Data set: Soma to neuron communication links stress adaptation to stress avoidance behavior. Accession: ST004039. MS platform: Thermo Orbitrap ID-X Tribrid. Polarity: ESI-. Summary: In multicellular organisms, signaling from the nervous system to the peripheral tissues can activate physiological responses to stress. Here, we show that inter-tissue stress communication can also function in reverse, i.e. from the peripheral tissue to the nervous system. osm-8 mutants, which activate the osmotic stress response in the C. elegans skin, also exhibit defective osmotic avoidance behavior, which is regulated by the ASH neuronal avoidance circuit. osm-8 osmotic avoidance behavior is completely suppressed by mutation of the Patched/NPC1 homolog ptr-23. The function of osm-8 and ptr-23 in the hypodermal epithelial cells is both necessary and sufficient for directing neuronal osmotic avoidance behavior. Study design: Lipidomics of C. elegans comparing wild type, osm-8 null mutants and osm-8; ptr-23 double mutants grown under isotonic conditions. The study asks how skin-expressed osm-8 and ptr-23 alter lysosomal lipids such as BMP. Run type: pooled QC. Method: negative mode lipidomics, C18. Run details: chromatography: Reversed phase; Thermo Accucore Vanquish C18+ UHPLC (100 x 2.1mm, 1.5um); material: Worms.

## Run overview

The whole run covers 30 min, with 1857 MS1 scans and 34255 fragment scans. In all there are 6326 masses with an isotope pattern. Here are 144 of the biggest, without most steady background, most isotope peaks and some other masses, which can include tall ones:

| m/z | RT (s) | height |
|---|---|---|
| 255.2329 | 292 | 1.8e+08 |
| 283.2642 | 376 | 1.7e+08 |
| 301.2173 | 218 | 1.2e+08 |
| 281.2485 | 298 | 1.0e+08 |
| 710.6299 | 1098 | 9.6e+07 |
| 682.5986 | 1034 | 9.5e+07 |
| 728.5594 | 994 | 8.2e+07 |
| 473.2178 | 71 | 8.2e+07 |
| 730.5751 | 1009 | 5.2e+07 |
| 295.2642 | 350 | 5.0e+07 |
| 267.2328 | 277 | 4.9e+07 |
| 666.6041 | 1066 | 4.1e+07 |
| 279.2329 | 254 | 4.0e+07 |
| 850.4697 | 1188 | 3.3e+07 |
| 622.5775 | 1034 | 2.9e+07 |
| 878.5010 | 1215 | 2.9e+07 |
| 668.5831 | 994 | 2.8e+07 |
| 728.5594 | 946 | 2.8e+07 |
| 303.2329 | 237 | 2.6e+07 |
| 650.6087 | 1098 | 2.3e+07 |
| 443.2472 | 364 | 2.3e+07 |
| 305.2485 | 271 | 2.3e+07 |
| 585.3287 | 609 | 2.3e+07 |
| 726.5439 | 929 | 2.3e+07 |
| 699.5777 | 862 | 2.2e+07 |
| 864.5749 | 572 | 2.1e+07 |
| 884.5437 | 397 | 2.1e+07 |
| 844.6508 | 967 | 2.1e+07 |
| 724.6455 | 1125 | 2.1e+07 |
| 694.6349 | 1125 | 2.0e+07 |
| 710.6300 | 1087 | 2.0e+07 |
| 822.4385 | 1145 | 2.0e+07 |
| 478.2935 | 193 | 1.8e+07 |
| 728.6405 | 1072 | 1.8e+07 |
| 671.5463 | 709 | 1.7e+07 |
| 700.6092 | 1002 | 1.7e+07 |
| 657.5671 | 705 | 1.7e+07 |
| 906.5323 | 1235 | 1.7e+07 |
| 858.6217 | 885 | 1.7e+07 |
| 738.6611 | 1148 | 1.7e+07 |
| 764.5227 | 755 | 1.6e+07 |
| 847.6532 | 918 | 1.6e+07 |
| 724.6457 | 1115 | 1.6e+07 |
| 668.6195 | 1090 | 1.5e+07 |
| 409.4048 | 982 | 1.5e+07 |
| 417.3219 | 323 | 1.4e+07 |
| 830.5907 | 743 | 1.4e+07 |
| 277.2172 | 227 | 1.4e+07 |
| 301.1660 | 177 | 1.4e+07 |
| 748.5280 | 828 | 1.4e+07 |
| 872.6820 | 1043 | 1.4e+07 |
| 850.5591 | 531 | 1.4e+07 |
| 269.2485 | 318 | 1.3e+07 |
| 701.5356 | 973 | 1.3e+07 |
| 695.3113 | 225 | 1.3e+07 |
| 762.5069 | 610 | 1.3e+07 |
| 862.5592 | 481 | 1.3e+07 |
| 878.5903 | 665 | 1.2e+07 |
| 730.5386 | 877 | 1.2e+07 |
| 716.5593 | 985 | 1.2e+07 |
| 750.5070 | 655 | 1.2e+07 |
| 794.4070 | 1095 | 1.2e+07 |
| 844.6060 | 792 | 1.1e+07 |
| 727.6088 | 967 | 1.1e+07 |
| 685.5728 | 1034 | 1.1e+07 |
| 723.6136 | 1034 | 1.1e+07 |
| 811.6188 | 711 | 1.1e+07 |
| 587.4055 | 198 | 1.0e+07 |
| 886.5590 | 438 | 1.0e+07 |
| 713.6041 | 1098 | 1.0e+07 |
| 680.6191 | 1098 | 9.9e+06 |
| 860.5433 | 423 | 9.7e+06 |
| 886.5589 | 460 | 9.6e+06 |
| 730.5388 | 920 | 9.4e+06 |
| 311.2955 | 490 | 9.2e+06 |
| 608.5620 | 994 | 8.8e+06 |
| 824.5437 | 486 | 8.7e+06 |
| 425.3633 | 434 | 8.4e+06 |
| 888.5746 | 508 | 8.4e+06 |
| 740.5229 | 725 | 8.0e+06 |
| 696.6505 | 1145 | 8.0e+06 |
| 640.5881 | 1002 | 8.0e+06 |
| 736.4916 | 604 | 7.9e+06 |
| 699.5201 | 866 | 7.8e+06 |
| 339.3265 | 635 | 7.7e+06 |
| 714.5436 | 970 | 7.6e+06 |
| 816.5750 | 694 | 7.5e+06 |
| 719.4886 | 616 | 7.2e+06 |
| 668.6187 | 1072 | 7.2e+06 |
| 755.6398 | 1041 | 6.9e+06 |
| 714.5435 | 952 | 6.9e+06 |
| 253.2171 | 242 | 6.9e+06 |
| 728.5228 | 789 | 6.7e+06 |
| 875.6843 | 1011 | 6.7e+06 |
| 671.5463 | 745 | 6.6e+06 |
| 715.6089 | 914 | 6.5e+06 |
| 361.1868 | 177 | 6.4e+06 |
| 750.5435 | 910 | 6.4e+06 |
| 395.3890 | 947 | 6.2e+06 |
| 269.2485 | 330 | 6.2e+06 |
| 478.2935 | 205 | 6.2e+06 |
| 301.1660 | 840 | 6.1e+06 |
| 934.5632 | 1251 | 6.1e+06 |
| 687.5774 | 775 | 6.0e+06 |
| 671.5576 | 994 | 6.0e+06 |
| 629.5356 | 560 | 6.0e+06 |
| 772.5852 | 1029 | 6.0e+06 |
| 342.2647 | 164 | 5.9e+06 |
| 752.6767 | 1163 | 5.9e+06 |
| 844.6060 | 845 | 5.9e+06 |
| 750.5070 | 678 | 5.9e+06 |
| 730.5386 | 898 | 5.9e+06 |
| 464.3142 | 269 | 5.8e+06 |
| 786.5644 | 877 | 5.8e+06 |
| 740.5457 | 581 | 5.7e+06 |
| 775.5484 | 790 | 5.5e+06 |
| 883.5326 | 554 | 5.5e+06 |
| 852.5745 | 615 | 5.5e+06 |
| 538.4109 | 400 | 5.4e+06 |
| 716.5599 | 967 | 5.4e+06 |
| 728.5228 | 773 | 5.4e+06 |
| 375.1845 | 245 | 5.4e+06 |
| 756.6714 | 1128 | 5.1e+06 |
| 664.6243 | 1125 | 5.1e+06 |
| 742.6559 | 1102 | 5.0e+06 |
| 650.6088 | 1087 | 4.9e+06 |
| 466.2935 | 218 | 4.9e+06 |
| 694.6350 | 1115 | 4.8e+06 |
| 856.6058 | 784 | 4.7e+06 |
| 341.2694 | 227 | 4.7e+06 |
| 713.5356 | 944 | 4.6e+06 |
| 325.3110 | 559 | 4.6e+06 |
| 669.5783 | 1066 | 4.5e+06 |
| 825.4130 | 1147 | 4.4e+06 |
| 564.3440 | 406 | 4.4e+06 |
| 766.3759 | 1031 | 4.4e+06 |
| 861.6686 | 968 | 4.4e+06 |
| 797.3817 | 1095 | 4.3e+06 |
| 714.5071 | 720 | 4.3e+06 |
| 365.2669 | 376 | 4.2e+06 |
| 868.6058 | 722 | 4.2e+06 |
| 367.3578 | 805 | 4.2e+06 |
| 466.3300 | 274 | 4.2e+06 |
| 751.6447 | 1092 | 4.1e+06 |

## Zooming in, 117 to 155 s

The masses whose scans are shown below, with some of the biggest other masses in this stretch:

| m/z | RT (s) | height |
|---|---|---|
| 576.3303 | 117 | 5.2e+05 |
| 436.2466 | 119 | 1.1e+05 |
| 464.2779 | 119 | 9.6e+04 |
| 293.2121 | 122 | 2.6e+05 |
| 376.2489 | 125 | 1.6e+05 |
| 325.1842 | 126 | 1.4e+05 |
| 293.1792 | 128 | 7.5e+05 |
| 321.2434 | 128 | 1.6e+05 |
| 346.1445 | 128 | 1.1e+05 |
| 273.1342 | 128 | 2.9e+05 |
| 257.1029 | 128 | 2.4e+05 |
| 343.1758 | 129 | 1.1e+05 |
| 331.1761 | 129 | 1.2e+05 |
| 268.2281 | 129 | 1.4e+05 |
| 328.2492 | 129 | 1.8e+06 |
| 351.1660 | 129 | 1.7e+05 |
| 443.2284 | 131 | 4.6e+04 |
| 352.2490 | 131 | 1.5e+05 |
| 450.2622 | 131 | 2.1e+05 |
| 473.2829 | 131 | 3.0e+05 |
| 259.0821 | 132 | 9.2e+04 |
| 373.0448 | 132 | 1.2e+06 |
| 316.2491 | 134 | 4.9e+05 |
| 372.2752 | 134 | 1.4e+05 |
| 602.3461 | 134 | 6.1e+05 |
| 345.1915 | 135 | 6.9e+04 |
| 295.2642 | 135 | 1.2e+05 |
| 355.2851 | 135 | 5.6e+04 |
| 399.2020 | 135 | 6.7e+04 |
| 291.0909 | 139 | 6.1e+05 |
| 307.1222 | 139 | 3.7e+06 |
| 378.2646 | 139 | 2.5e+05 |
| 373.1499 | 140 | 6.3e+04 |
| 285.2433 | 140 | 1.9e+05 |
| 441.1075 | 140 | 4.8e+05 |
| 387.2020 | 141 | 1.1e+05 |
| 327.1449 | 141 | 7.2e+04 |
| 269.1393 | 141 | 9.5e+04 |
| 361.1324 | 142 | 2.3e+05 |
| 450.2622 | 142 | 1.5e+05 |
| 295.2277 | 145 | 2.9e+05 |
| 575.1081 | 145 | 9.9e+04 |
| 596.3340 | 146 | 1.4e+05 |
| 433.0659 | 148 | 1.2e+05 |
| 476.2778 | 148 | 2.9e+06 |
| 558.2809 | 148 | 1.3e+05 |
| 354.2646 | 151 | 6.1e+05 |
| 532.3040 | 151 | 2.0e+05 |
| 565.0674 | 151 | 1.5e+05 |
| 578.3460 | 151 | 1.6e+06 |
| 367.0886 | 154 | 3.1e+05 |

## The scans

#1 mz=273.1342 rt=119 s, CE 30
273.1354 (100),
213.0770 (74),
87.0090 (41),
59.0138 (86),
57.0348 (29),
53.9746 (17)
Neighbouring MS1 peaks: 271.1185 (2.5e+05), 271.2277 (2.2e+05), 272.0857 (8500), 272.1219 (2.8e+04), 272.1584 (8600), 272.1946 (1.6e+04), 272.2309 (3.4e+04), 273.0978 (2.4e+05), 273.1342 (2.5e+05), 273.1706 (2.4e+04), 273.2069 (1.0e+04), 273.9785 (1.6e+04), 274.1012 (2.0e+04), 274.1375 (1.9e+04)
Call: The ion is C13H21O6-. (p = 1.00).
Assigned peaks: m/z 57.0348 C3H5O-; m/z 59.0138 C2H3O2-; m/z 87.0090 C3H3O3-; m/z 213.0770 C10H13O5- (C3H8O lost); m/z 273.1354 precursor

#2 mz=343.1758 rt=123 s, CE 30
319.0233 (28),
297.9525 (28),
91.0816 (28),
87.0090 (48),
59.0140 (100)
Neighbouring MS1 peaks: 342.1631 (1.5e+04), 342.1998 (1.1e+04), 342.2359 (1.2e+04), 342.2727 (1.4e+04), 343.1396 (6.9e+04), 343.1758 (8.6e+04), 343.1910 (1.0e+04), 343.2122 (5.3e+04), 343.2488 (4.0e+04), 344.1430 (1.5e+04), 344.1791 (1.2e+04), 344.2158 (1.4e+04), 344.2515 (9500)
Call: The ion is C17H27O7-. (p = 0.93).
Assigned peaks: m/z 59.0140 C2H3O2-; m/z 87.0090 C3H3O3-

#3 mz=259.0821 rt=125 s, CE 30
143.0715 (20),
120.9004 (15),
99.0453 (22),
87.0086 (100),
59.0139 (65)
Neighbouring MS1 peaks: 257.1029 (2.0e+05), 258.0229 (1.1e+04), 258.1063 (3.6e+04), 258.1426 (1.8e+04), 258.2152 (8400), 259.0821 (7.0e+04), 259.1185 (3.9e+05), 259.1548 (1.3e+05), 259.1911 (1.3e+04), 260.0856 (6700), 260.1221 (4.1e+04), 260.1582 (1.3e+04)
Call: The ion is C11H15O7-. (p = 0.98).
Assigned peaks: m/z 59.0139 C2H3O2-; m/z 87.0086 C3H3O3-; m/z 99.0453 C5H7O2-; m/z 143.0715 C7H11O3-

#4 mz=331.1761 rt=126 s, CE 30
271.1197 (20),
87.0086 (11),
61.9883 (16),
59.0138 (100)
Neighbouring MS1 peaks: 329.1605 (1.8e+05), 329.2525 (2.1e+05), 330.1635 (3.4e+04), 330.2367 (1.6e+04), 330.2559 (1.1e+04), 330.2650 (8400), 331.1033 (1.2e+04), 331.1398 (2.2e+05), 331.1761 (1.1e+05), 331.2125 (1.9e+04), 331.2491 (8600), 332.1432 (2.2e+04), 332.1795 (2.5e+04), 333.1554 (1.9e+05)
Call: The ion is C16H27O7-. (p = 0.98).
Assigned peaks: m/z 59.0138 C2H3O2-; m/z 87.0086 C3H3O3-

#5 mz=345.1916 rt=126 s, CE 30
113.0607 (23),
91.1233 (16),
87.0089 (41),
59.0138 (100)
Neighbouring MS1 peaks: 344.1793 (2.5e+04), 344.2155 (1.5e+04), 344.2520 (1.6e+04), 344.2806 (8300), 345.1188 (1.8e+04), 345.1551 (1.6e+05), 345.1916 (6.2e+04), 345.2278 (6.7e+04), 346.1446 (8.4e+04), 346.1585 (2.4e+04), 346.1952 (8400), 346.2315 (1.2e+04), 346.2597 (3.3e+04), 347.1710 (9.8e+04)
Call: The ion is C17H29O7-. (p = 0.97).
Assigned peaks: m/z 59.0138 C2H3O2-; m/z 87.0089 C3H3O3-; m/z 113.0607 C6H9O2-

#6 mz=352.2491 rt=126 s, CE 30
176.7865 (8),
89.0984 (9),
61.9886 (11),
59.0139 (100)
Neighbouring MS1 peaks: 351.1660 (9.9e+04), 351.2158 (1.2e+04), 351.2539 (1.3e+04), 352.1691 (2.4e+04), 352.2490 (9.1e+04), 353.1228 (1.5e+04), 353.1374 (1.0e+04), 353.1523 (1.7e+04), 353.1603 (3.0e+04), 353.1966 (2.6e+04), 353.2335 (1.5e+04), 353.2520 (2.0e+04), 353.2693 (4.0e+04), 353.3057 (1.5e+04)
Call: The ion is C20H34NO4-. (p = 0.97).
Assigned peaks: m/z 59.0139 C2H3O2-

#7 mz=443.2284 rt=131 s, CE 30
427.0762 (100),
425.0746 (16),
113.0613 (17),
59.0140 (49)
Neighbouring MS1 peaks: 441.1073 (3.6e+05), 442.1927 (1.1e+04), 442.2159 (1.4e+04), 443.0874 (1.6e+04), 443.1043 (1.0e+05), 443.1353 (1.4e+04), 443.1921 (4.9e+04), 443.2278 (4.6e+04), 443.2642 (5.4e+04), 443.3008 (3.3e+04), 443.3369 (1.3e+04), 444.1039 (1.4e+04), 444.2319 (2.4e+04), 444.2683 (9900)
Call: Tentative composition C22H35O9-. This ion alone may not settle the call. Much of the strong signal is not assigned to this ion. The spectrum may be mixed.

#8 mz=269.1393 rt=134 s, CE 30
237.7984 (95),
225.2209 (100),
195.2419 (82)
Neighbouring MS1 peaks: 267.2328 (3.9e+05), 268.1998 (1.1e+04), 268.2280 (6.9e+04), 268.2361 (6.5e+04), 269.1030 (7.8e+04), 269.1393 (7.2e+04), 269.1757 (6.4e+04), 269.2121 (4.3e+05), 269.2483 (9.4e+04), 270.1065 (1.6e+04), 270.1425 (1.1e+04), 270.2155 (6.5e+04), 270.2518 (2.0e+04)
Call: Tentative composition C14H21O5-. A better scan would help confirm this. The spectrum may be mixed.

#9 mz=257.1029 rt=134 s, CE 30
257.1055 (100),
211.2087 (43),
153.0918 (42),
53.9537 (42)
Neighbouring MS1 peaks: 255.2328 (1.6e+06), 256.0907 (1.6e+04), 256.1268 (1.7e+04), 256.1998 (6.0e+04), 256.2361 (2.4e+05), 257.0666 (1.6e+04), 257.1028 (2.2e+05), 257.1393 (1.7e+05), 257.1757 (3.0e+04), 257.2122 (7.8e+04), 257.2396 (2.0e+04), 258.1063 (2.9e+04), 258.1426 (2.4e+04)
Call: The ion is C12H17O6-. A better scan would help confirm this. The spectrum may be mixed.

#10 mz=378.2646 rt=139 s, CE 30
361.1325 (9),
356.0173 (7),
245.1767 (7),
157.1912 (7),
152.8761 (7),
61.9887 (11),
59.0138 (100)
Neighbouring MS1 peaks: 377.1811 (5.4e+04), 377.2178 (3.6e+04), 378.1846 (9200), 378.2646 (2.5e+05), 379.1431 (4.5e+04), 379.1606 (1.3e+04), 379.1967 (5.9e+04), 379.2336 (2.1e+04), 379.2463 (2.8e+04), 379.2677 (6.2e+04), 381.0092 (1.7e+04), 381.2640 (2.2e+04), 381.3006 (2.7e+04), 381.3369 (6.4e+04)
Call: Tentative composition C22H36NO4-. A better scan would help confirm this. (p = 0.82).
Assigned peaks: m/z 59.0138 C2H3O2-; m/z 245.1767 C13H25O4-

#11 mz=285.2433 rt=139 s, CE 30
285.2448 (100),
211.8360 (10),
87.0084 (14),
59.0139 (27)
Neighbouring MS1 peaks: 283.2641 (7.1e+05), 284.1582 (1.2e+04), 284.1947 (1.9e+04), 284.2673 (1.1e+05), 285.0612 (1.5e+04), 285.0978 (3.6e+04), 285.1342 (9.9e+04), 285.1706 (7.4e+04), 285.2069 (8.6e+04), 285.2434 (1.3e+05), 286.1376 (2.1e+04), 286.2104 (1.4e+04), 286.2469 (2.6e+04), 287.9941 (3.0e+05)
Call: Tentative composition C17H33O3-. (p = 0.72) The spectrum may be mixed.
Assigned peaks: m/z 59.0139 C2H3O2-; m/z 87.0084 C3H3O3-; m/z 285.2448 precursor

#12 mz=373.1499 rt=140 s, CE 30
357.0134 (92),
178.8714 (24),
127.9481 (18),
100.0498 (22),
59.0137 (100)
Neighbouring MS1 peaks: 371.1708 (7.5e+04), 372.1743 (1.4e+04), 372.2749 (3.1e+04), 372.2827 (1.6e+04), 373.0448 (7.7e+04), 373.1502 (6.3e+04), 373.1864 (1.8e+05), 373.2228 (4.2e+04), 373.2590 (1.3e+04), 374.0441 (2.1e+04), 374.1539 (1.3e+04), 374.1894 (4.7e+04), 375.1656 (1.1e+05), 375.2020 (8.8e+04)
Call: Tentative composition C17H25O9-. A better scan would help confirm this. Much of the strong signal is not assigned to this ion. The spectrum may be mixed.

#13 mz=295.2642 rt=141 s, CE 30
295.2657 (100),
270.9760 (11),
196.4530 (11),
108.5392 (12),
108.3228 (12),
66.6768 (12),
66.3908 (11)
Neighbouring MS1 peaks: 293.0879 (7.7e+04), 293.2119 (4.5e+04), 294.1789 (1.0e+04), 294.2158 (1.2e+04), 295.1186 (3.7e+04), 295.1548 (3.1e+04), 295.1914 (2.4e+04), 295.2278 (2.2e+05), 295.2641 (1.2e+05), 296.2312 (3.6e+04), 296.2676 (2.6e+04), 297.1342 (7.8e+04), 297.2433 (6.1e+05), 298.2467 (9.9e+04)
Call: The ion is C19H35O2-. A better scan would help confirm this. The spectrum may be mixed.

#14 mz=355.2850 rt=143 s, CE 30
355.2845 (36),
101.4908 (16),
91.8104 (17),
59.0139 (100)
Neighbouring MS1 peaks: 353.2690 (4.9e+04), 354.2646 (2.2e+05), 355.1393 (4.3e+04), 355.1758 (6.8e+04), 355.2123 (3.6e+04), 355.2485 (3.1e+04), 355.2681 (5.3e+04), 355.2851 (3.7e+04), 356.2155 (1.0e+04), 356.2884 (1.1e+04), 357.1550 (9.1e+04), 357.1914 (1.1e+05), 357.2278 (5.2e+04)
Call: The ion is C21H39O4-. A better scan would help confirm this. (p = 0.95) The spectrum may be mixed.
Assigned peaks: m/z 59.0139 C2H3O2-; m/z 355.2845 precursor

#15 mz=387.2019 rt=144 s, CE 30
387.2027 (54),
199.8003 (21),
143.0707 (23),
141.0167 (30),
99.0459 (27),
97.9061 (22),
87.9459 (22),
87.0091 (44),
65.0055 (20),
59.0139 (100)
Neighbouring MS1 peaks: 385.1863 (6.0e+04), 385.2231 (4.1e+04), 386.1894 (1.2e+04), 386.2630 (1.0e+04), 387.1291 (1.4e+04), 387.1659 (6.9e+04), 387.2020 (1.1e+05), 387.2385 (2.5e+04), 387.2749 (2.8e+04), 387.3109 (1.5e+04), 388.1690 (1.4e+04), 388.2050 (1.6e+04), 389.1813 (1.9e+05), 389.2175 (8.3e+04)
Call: Tentative composition C19H31O8-. (p = 0.57) The spectrum may be mixed.
Assigned peaks: m/z 59.0139 C2H3O2-; m/z 87.0091 C3H3O3-; m/z 99.0459 C5H7O2-; m/z 143.0707 C7H11O3-; m/z 387.2027 precursor

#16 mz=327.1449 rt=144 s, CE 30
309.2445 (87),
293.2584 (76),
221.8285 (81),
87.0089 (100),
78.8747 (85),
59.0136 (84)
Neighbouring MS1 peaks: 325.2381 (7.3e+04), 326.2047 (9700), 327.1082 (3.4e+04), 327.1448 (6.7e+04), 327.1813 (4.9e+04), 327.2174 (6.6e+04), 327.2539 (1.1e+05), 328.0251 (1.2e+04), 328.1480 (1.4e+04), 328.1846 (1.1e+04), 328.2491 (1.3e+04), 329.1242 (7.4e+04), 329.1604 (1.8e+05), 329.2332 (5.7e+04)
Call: Tentative composition C16H23O7-. A better scan would help confirm this. The spectrum may be mixed.

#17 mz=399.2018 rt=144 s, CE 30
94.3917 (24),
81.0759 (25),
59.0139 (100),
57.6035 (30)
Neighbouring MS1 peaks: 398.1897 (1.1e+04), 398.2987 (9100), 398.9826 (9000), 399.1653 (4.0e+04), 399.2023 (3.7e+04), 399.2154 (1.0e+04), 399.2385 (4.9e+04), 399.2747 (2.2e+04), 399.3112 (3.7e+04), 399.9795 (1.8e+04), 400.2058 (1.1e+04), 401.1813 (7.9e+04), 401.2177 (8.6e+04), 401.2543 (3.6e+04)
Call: The ion is C20H31O8-. A better scan would help confirm this. (p = 0.95) The spectrum may be mixed.
Assigned peaks: m/z 59.0139 C2H3O2-

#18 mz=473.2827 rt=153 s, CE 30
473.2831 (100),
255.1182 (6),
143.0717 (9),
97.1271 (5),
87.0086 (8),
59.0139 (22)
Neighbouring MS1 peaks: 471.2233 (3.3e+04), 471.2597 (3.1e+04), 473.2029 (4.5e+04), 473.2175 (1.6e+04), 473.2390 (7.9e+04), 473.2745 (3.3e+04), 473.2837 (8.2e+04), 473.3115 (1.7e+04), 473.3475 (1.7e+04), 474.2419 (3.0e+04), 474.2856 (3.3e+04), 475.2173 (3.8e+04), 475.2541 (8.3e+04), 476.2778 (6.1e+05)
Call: Formula candidates: C28H42O4P-, score 0.63. Top candidate: [M-H]- of C28H43O4P. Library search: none. The spectrum may be mixed.

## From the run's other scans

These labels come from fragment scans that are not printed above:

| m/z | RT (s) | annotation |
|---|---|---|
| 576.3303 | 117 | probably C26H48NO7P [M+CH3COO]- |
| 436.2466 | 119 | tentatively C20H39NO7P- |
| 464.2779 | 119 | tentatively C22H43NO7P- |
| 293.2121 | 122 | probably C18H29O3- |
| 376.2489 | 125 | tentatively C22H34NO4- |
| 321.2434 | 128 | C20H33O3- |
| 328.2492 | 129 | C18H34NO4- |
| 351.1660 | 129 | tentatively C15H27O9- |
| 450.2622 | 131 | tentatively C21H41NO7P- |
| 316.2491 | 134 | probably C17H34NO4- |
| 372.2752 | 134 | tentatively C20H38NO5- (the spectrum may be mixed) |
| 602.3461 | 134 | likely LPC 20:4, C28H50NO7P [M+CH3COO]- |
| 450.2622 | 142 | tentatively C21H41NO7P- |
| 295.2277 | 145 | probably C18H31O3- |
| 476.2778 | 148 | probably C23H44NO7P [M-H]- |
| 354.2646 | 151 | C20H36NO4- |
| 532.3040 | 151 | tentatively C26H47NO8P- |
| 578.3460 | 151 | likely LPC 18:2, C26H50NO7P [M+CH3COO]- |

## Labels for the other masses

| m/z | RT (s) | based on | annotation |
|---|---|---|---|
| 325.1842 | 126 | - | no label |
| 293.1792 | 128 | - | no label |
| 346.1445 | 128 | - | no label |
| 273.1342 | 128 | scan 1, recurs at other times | C13H21O6- (perhaps background, or a peak's tail) |
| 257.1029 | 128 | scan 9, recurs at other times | probably C12H17O6- (the spectrum may be mixed) (perhaps background, or a peak's tail) |
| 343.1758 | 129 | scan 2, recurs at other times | C17H27O7- (perhaps background, or a peak's tail) |
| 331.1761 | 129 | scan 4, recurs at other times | C16H27O7- (perhaps background, or a peak's tail) |
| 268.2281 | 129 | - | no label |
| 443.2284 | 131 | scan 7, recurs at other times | tentatively C22H35O9- (the spectrum may be mixed) (perhaps background, or a peak's tail) |
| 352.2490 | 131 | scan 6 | C20H34NO4- |
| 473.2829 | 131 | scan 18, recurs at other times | no label (perhaps background, or a peak's tail) |
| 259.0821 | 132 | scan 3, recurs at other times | C11H15O7- (perhaps background, or a peak's tail) |
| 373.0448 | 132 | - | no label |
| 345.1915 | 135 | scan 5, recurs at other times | C17H29O7- (perhaps background, or a peak's tail) |
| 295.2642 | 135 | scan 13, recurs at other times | probably C19H35O2- (the spectrum may be mixed) (perhaps background, or a peak's tail) |
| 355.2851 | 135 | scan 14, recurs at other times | probably C21H39O4- (the spectrum may be mixed) (perhaps background, or a peak's tail) |
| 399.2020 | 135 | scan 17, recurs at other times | probably C20H31O8- (the spectrum may be mixed) (perhaps background, or a peak's tail) |
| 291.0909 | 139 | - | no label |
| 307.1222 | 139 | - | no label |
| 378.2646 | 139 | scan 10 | tentatively C22H36NO4- |
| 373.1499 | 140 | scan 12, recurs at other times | tentatively C17H25O9- (the spectrum may be mixed) (perhaps background, or a peak's tail) |
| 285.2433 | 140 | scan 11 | tentatively C17H33O3- (the spectrum may be mixed) |
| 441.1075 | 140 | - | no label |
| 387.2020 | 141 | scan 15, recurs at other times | tentatively C19H31O8- (the spectrum may be mixed) (perhaps background, or a peak's tail) |
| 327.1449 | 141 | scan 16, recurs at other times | tentatively C16H23O7- (the spectrum may be mixed) (perhaps background, or a peak's tail) |
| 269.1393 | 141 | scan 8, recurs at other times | tentatively C14H21O5- (the spectrum may be mixed) (perhaps background, or a peak's tail) |
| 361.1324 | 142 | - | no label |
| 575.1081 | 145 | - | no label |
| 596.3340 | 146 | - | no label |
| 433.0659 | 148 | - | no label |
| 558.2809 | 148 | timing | probably [M-H+CH3COONa]- of the molecule that gives 476.2778 (C23H44NO7P) |
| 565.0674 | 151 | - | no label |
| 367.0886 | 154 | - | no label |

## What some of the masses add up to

- At 148 s, 2 masses probably come from one molecule, C23H44NO7P: 476.2778 [M-H]- and 558.2809 [M-H+CH3COONa]-.